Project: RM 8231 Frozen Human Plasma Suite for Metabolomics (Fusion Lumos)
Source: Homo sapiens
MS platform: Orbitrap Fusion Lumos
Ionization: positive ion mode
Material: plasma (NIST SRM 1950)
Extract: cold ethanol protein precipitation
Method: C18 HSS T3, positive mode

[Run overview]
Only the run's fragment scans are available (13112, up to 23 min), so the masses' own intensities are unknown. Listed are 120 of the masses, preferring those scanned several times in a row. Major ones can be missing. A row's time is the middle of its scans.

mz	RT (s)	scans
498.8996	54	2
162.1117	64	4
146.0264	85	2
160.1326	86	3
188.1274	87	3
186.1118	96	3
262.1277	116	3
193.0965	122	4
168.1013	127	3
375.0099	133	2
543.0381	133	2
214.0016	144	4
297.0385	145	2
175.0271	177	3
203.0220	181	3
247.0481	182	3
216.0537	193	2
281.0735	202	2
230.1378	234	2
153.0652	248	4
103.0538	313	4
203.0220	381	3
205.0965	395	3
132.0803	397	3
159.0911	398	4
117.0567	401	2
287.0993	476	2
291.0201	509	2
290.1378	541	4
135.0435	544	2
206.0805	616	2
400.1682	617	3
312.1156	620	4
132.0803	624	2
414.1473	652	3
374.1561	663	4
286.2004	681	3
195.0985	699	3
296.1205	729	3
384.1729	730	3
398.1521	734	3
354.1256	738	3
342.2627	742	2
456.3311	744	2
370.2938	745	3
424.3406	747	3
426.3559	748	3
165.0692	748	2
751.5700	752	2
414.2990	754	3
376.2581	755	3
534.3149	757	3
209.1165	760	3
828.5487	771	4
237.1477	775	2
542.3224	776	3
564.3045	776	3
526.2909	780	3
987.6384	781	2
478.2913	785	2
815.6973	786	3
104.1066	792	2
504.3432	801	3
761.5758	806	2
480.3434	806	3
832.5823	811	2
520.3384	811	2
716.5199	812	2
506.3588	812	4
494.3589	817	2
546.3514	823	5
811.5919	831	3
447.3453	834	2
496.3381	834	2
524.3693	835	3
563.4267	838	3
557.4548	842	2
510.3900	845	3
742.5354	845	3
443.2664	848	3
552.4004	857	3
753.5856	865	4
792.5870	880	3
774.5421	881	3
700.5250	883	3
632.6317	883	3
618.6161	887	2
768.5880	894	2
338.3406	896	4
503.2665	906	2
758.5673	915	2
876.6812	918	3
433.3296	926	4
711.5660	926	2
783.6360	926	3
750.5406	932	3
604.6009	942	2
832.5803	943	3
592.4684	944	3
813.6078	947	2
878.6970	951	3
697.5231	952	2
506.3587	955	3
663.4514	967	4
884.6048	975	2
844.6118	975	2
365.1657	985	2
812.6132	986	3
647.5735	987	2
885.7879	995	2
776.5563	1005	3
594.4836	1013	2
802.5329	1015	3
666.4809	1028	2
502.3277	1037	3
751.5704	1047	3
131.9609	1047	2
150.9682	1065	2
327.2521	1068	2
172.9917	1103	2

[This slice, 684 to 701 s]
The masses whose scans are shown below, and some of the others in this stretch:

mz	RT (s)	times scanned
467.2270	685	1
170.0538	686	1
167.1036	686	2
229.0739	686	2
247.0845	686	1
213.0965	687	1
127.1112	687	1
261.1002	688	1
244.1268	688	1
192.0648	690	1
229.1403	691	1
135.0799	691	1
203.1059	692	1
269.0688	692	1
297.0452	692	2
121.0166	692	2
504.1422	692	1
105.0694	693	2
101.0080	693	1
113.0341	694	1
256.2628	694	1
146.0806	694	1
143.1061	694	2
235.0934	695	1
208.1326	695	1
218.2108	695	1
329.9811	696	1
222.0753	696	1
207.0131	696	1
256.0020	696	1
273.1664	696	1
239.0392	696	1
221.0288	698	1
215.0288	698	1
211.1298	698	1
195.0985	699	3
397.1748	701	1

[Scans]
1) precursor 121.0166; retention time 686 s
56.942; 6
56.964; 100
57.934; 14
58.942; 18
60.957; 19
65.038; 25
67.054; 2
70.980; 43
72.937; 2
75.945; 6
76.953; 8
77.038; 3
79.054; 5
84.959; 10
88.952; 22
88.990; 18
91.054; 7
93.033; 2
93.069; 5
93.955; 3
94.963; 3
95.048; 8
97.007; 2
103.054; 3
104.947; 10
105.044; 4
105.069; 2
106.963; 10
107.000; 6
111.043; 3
Reads as inorganic or metal-containing ion.

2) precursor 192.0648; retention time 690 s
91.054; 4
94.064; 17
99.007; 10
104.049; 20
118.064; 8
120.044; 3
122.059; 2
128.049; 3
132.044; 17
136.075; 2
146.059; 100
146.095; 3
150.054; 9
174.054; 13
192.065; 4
Ion C10H10NO3+, likely [M+H]+ of C10H9NO3; structure open.
Peak assignments: 192.065 = precursor; 174.054 = C10H8NO2+ loss of H2O; 150.054 = C8H8NO2+ loss of C2H2O; 146.059 = C9H8NO+ loss of CH2O2; 132.044 = C8H6NO+ loss of C2H4O2; 118.064 = C8H8N+ loss of C2H2O3; 104.049 = C7H6N+ loss of C3H4O3; 99.007 = C4H3O3+ loss of C6H7N; 94.064 = C6H8N+ loss of C4H2O3

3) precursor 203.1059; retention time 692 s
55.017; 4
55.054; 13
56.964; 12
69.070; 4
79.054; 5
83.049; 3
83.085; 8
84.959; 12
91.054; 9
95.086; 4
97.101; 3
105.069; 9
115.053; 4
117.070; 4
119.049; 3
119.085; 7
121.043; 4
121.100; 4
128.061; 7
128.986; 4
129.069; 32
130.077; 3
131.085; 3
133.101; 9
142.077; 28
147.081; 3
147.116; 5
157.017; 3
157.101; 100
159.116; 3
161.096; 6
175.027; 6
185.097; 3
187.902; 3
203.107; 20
The ion is C13H15O2+.
Peak assignments: 203.107 = precursor; 161.096 = C11H13O+ loss of C2H2O; 157.101 = C12H13+ loss of CH2O2; 147.116 = C11H15+ loss of C2O2; 142.077 = C11H10+•; 133.101 = C10H13+ loss of C3H2O2; 129.069 = C10H9+ loss of C3H6O2; 121.100 = C9H13+ loss of C4H2O2; 119.085 = C9H11+ loss of C4H4O2; 117.070 = C9H9+ loss of C4H6O2; 105.069 = C8H9+ loss of C5H6O2; 95.086 = C7H11+ loss of C6H4O2; 91.054 = C7H7+ loss of C6H8O2; 83.085 = C6H11+ loss of C7H4O2; 79.054 = C6H7+ loss of C7H8O2; 69.070 = C5H9+ loss of C8H6O2; 55.054 = C4H7+ loss of C9H8O2; 55.017 = C3H3O+ loss of C10H12O

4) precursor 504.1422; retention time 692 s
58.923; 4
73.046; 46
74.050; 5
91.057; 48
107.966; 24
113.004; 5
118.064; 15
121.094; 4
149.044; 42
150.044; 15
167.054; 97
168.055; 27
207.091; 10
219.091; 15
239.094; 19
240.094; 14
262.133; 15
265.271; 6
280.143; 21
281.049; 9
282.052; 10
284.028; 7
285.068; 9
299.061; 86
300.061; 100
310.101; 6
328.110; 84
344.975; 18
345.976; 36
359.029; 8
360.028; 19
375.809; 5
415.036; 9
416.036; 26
Mass differences fit C6H8O6 to 328.110. Low-mass fragments fit 118.064 C8H8N+. No formula scored well. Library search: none.

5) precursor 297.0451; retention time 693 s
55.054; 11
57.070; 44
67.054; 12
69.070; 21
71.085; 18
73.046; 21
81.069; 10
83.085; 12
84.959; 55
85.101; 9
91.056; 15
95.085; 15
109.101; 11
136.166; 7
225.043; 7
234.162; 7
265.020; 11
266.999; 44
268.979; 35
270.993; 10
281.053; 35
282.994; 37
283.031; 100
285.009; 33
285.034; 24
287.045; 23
Low-mass fragments fit 95.085 C7H11+, 85.101 C6H13+, 83.085 C6H11+, 81.069 C6H9+, 71.085 C5H11+, 69.070 C5H9+, 67.054 C5H7+, 57.070 C4H9+, 55.054 C4H7+. No formula scored well. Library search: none.

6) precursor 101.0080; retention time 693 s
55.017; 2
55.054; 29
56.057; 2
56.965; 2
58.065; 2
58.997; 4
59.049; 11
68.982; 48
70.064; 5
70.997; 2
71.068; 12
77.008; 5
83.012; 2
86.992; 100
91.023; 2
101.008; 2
Probably not a sample metabolite as such: magnesium adduct ion, MgC2H5O3+.

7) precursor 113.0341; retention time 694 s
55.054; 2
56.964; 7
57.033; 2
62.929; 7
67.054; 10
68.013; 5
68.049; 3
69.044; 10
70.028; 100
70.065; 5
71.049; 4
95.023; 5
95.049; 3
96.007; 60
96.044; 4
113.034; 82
[M+H]+ of C4H4N2O2; best candidate, uncertain: Uracil, O=c1cc[nH]c(=O)[nH]1.
Structure candidates for C4H4N2O2 [M+H]+, most likely first: 0.61 Uracil, O=c1cc[nH]c(=O)[nH]1; 0.39 none of these
Peak assignments: 113.034 = precursor; 96.007 = C4H2NO2+ loss of NH3; 95.023 = C4H3N2O+ loss of H2O; 70.028 = C3H4NO+ loss of HNCO; 69.044 = C3H5N2+ loss of CO2; 68.013 = C3H2NO+ loss of CH3NO

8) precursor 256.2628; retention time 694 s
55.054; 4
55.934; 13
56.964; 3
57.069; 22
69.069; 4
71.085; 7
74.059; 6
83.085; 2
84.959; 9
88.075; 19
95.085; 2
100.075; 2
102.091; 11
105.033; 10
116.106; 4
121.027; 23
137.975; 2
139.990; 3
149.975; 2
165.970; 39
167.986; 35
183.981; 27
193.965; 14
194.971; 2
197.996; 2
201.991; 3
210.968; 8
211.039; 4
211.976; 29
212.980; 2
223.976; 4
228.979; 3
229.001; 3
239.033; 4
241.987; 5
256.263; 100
The ion is C16H34NO+. Much of the strong signal is not assigned to this ion.

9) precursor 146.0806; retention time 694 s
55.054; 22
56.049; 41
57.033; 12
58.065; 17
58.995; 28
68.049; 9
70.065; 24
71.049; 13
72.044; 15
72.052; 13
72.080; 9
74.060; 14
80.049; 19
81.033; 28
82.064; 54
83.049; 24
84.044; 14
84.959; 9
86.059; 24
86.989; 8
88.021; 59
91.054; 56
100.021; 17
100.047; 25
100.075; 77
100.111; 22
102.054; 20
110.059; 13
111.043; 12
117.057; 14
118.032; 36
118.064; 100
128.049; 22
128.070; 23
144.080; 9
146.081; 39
Ion formula probably C6H12NO3+.
Peak assignments: 146.081 = precursor; 128.070 = C6H10NO2+ loss of H2O; 111.043 = C6H7O2+ loss of H2O + NH3; 110.059 = C6H8NO+ loss of 2 H2O; 102.054 = C4H8NO2+ loss of C2H4O; 100.075 = C5H10NO+ loss of CH2O2; 86.059 = C4H8NO+ loss of C2H4O2; 84.044 = C4H6NO+ loss of C2H6O2; 83.049 = C5H7O+ loss of CH5NO2; 82.064 = C5H8N+ loss of CH2O2 + H2O; 81.033 = C5H5O+; 80.049 = C5H6N+; 74.060 = C3H8NO+ loss of C3H4O2; 72.080 = C4H10N+ loss of C2H2O3; 72.044 = C3H6NO+ loss of C3H6O2; 71.049 = C4H7O+ loss of C2H5NO2; 70.065 = C4H8N+ loss of C2H4O3; 68.049 = C4H6N+ loss of C2H6O3; 58.065 = C3H8N+ loss of C3H4O3; 57.033 = C3H5O+ loss of C3H7NO2; 56.049 = C3H6N+ loss of C3H6O3; 55.054 = C4H7+ loss of C2H5NO3

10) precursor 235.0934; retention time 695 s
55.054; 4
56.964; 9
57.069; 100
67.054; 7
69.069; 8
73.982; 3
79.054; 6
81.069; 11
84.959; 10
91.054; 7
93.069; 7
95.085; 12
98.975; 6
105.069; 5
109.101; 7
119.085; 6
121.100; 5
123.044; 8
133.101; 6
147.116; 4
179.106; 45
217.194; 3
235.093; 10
Ion C11H16NaO4+, likely [M+Na]+ of C11H16O4; structure open.
Peak assignments: 235.093 = precursor; 133.101 = C10H13+ loss of CH3NaO4; 123.044 = C7H7O2+ loss of C4H9NaO2; 121.100 = C9H13+ loss of C2H3NaO4; 119.085 = C9H11+ loss of C2H5NaO4; 109.101 = C8H13+ loss of C3H3NaO4; 105.069 = C8H9+ loss of C3H7NaO4; 95.085 = C7H11+ loss of C4H5NaO4; 93.069 = C7H9+ loss of C4H7NaO4; 91.054 = C7H7+ loss of C4H9NaO4; 81.069 = C6H9+ loss of C5H7NaO4; 79.054 = C6H7+ loss of C5H9NaO4; 69.069 = C5H9+ loss of C6H7NaO4; 67.054 = C5H7+ loss of C6H9NaO4; 57.069 = C4H9+ loss of C7H7NaO4

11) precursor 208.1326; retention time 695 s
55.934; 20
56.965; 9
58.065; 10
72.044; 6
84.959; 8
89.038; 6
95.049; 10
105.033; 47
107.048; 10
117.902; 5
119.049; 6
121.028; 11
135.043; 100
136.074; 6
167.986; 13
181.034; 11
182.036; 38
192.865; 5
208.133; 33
The ion is C12H18NO2+.
Peak assignments: 208.133 = precursor; 136.074 = C8H10NO+ loss of C4H8O; 135.043 = C8H7O2+ loss of C4H11N; 121.028 = C7H5O2+ loss of C5H13N; 119.049 = C8H7O+ loss of C4H11NO; 107.048 = C7H7O+ loss of C5H11NO; 105.033 = C7H5O+ loss of C5H13NO; 95.049 = C6H7O+ loss of C6H11NO; 89.038 = C7H5+ loss of C5H13NO2; 72.044 = C3H6NO+ loss of C9H12O; 58.065 = C3H8N+ loss of C9H10O2

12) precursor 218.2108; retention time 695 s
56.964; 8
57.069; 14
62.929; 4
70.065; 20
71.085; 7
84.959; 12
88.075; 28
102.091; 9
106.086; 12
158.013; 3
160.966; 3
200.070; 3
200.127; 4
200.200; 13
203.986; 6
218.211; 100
[M+H]+ of C12H27NO2; best candidate, uncertain: 2-[2-hydroxyethyl(octyl)amino]ethanol, CCCCCCCCN(CCO)CCO.
Structure candidates, most likely first: 0.57 2-[2-hydroxyethyl(octyl)amino]ethanol, CCCCCCCCN(CCO)CCO as [M+H]+; 0.07 Dodecanoic acid, CCCCCCCCCCCC(=O)O as [M+NH4]+; 0.36 none of these
Peak assignments: 218.211 = precursor; 200.200 = C12H26NO+ loss of H2O; 106.086 = C4H12NO2+ loss of C8H16; 102.091 = C5H12NO+ loss of C7H16O; 88.075 = C4H10NO+ loss of C8H18O; 71.085 = C5H11+ loss of C7H17NO2; 70.065 = C4H8N+; 57.069 = C4H9+ loss of C8H19NO2

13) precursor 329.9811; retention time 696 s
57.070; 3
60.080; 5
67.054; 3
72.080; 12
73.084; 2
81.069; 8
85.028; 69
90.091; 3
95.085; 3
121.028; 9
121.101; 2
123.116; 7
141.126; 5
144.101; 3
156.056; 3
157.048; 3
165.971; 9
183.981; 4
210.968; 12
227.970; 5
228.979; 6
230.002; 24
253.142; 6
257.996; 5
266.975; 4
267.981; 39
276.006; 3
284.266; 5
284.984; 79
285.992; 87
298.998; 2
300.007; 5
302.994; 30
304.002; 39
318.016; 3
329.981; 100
Mass differences fit CO2 to 285.992. Low-mass fragments fit 123.116 C9H15+, 85.028 C4H5O2+, 81.069 C6H9+, 72.080 C4H10N+, 60.080 C3H10N+. Commonly read as 85.028 (the acylcarnitine marker), though other structures fit. No formula scored well. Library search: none.

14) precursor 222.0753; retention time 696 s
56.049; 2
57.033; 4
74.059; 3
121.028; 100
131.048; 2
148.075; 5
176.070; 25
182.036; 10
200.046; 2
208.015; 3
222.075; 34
Ion C11H12NO4+, likely [M+H]+ of C11H11NO4; structure open.
Structure candidates for C11H11NO4 [M+H]+, most likely first: 0.39 Vulnibactin 2, CC1OC(c2ccccc2O)=NC1C(=O)O; 0.23 CC1(C(=O)O)COC(c2ccccc2O)=N1; 0.38 none of these
Peak assignments: 222.075 = precursor; 176.070 = C10H10NO2+ loss of CH2O2; 148.075 = C9H10NO+ loss of C2H2O3; 121.028 = C7H5O2+ loss of C4H7NO2

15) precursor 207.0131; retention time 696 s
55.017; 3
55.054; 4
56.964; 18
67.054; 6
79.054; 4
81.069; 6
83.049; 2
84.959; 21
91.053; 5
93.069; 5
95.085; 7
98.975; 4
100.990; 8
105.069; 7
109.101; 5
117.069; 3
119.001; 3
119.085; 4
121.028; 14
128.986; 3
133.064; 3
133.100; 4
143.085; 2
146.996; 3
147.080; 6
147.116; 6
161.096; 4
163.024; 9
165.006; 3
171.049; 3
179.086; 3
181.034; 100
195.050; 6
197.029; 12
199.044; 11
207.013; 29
No formula scored well. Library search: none.

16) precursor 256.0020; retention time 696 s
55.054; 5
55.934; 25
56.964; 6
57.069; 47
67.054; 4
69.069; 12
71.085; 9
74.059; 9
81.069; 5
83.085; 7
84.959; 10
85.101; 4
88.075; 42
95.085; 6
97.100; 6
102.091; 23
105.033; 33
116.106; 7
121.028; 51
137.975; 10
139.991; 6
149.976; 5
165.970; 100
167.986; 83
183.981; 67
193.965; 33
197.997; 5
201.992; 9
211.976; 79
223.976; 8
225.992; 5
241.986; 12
Probably not a sample metabolite as such: iron adduct ion, FeC9H12O5+.

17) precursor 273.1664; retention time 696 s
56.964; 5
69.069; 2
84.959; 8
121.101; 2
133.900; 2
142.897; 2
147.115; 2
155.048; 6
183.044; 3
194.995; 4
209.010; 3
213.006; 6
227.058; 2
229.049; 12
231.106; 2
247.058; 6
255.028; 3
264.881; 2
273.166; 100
The ion is C12H26NaO5+. This ion alone may not settle the call.

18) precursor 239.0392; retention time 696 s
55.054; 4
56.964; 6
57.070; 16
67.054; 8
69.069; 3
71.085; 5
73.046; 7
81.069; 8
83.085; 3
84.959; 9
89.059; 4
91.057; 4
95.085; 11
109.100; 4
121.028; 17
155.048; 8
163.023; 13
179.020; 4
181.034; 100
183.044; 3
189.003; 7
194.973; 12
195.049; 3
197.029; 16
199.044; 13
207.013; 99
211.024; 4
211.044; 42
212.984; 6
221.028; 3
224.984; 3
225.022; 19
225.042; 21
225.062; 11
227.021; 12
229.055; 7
Mass differences fit CO to 211.044, CH4O to 207.013, C2H2O to 197.029. No formula scored well. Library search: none.

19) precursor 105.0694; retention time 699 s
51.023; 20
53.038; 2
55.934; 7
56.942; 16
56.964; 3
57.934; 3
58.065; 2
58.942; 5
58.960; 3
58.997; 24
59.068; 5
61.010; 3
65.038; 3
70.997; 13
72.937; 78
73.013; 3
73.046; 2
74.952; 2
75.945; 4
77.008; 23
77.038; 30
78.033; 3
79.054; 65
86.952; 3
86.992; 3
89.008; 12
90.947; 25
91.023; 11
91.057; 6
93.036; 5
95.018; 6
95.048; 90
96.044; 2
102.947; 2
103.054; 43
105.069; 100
Ion formula probably C8H9+.

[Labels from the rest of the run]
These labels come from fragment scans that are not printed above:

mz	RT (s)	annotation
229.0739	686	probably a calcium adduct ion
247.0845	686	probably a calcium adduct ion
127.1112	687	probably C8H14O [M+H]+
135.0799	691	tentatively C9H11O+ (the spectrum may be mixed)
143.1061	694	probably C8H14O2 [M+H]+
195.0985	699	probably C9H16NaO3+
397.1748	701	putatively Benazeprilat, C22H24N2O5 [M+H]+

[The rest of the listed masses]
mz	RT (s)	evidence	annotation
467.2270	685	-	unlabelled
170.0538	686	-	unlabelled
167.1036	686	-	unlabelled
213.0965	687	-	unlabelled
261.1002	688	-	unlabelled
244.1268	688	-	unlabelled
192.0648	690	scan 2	probably C10H9NO3 [M+H]+
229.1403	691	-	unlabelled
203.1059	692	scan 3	C13H15O2+
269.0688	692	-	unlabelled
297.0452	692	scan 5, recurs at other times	unlabelled (perhaps background, or a peak's tail)
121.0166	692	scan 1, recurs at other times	probably an inorganic or metal-containing ion (perhaps background, or a peak's tail)
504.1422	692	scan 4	unlabelled
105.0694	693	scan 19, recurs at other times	tentatively C8H9+ (perhaps background, or a peak's tail)
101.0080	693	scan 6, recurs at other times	probably a magnesium adduct ion (perhaps background, or a peak's tail)
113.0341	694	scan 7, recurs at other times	tentatively Uracil, C4H4N2O2 [M+H]+ (perhaps background, or a peak's tail)
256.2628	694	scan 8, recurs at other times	probably C16H34NO+ (the spectrum may be mixed) (perhaps background, or a peak's tail)
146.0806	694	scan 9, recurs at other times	tentatively C6H12NO3+ (perhaps background, or a peak's tail)
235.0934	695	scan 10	probably C11H16O4 [M+Na]+
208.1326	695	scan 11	C12H18NO2+
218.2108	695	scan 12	tentatively 2-[2-hydroxyethyl(octyl)amino]ethanol, C12H27NO2 [M+H]+, usually a lab contaminant
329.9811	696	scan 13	unlabelled
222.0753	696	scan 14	probably C11H11NO4 [M+H]+
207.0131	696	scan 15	unlabelled
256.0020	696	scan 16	probably an iron adduct ion
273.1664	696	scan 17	probably C12H26NaO5+
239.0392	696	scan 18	unlabelled
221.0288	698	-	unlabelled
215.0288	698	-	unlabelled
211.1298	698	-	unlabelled